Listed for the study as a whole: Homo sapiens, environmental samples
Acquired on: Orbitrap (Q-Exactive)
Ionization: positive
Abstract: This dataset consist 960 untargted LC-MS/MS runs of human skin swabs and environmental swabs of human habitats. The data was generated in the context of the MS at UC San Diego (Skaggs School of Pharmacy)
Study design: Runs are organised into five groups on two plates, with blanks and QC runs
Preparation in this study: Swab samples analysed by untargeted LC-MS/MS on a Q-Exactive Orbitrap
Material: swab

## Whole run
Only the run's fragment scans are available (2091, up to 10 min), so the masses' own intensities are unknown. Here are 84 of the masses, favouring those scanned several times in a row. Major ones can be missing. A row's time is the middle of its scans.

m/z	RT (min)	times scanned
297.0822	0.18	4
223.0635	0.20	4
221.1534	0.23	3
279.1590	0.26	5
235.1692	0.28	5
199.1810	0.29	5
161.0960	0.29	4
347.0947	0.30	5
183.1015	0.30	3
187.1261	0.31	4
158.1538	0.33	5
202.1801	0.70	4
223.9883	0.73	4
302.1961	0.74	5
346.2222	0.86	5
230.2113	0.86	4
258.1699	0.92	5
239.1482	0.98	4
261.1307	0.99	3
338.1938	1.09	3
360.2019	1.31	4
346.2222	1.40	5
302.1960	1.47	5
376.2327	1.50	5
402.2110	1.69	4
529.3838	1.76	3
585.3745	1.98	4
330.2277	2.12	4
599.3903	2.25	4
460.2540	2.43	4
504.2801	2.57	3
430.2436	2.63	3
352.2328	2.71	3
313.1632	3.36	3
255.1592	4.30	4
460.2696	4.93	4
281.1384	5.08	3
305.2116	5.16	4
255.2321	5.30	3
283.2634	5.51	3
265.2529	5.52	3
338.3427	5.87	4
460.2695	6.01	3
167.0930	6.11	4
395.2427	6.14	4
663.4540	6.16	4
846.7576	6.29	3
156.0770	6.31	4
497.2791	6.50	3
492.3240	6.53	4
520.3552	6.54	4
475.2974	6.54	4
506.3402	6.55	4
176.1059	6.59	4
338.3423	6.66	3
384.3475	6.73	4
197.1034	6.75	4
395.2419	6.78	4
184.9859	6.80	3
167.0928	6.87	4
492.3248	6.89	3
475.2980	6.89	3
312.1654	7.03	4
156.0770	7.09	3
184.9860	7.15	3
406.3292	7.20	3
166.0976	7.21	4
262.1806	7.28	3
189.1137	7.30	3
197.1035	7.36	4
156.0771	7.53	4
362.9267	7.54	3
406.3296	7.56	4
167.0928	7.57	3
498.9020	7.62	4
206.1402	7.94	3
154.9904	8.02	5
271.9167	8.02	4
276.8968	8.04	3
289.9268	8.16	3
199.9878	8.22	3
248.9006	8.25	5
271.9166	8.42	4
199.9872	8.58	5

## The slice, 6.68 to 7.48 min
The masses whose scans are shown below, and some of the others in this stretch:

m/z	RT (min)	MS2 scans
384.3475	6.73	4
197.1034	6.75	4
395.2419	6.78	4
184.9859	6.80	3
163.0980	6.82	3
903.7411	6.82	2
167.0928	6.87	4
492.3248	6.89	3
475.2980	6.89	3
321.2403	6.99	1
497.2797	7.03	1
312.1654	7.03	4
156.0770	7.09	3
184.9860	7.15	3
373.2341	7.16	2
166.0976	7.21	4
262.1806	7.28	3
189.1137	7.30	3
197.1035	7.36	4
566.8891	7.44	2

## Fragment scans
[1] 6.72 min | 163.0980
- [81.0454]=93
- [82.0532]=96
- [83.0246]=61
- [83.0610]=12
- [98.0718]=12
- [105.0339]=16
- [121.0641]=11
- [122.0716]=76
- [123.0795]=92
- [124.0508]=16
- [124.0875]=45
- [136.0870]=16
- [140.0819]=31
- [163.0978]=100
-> The ion is C8H11N4+. Confidence 1.00.
Fragment ions: 163.0978 C8H11N4+ precursor; 136.0870 C7H10N3+ loss of HCN; 124.0875 C6H10N3+ loss of C2HN; 123.0795 C6H9N3+•; 122.0716 C6H8N3+ loss of C2H3N; 121.0641 C6H7N3+•; 98.0718 C4H8N3+ loss of C4H3N; 83.0610 C4H7N2+ loss of C4H4N2; 81.0454 C4H5N2+ loss of C4H6N2

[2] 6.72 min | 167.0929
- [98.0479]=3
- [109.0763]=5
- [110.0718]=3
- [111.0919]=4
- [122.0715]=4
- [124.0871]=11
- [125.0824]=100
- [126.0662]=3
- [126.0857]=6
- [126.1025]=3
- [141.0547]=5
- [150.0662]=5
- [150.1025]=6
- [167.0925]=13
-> The ion is C7H11N4O+. Confidence 0.98.
Fragment ions: 167.0925 C7H11N4O+ precursor; 150.0662 C7H8N3O+ loss of NH3; 125.0824 C5H9N4+ loss of C2H2O; 124.0871 C6H10N3+ loss of HNCO; 109.0763 C6H9N2+ loss of CH2N2O

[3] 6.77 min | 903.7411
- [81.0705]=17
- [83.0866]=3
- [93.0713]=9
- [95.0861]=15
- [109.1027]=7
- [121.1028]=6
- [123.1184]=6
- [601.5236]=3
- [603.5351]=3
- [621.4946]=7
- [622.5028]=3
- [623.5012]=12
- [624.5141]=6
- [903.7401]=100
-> C57H100NaO6+; most likely C57H100O6 as [M+Na]+. No structure assigned. Confidence 0.95.
Fragment ions: 903.7401 C57H100NaO6+ precursor; 624.5141 C41H68O4+•; 623.5012 C39H68NaO4+; 601.5236 C39H69O4+; 95.0861 C7H11+; 83.0866 C6H11+; 81.0705 C6H9+

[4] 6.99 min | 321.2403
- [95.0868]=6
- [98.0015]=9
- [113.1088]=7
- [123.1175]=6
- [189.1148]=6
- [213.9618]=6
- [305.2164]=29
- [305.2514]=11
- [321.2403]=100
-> The ion is C18H34NaO3+. Another ion of the same compound would help confirm this.

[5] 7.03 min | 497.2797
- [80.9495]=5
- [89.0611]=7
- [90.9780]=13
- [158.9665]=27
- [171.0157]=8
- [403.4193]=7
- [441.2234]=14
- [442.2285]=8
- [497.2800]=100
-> The ion is C28H43NaO4P+. Another ion of the same compound would help confirm this.

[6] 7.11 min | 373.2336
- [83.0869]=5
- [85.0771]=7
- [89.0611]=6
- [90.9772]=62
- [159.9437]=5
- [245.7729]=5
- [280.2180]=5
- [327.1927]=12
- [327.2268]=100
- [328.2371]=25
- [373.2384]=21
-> Neutral losses: C2H6O to 327.1927. Small ions: 85.0771 C4H9N2+. Formula: undetermined. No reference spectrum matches.

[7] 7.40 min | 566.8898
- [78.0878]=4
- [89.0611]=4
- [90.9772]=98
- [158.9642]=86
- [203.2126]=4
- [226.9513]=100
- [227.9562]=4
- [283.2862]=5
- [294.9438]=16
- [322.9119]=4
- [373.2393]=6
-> Likely salt cluster ion. Confidence 0.80.

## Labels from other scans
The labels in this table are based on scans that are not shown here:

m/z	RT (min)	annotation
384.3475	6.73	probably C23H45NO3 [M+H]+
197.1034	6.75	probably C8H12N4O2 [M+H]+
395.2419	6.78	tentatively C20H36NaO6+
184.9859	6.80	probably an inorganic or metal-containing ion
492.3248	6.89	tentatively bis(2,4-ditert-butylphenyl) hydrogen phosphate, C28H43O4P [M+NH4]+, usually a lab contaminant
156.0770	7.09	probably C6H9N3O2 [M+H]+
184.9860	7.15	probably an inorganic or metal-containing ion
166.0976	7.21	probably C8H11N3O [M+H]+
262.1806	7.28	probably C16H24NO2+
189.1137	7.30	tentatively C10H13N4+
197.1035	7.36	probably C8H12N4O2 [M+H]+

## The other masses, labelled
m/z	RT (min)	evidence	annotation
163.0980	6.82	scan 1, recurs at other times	C8H11N4+ (perhaps background, or a peak's tail)
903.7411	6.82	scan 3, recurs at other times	probably C57H100O6 [M+Na]+ (perhaps background, or a peak's tail)
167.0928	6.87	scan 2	C7H11N4O+
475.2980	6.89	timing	probably [M+H]+ of the molecule that gives 492.3248 (C28H43O4P), usually a lab contaminant
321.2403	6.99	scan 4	probably C18H34NaO3+
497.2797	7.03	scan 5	probably C28H43NaO4P+
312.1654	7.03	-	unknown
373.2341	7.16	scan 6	unknown
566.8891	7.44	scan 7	probably a salt cluster ion

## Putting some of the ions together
- At 6.89 min, 2 masses probably come from one molecule, tentatively bis(2,4-ditert-butylphenyl) hydrogen phosphate (C28H43O4P), usually a lab contaminant: 492.3248 [M+NH4]+ and 475.2980 [M+H]+.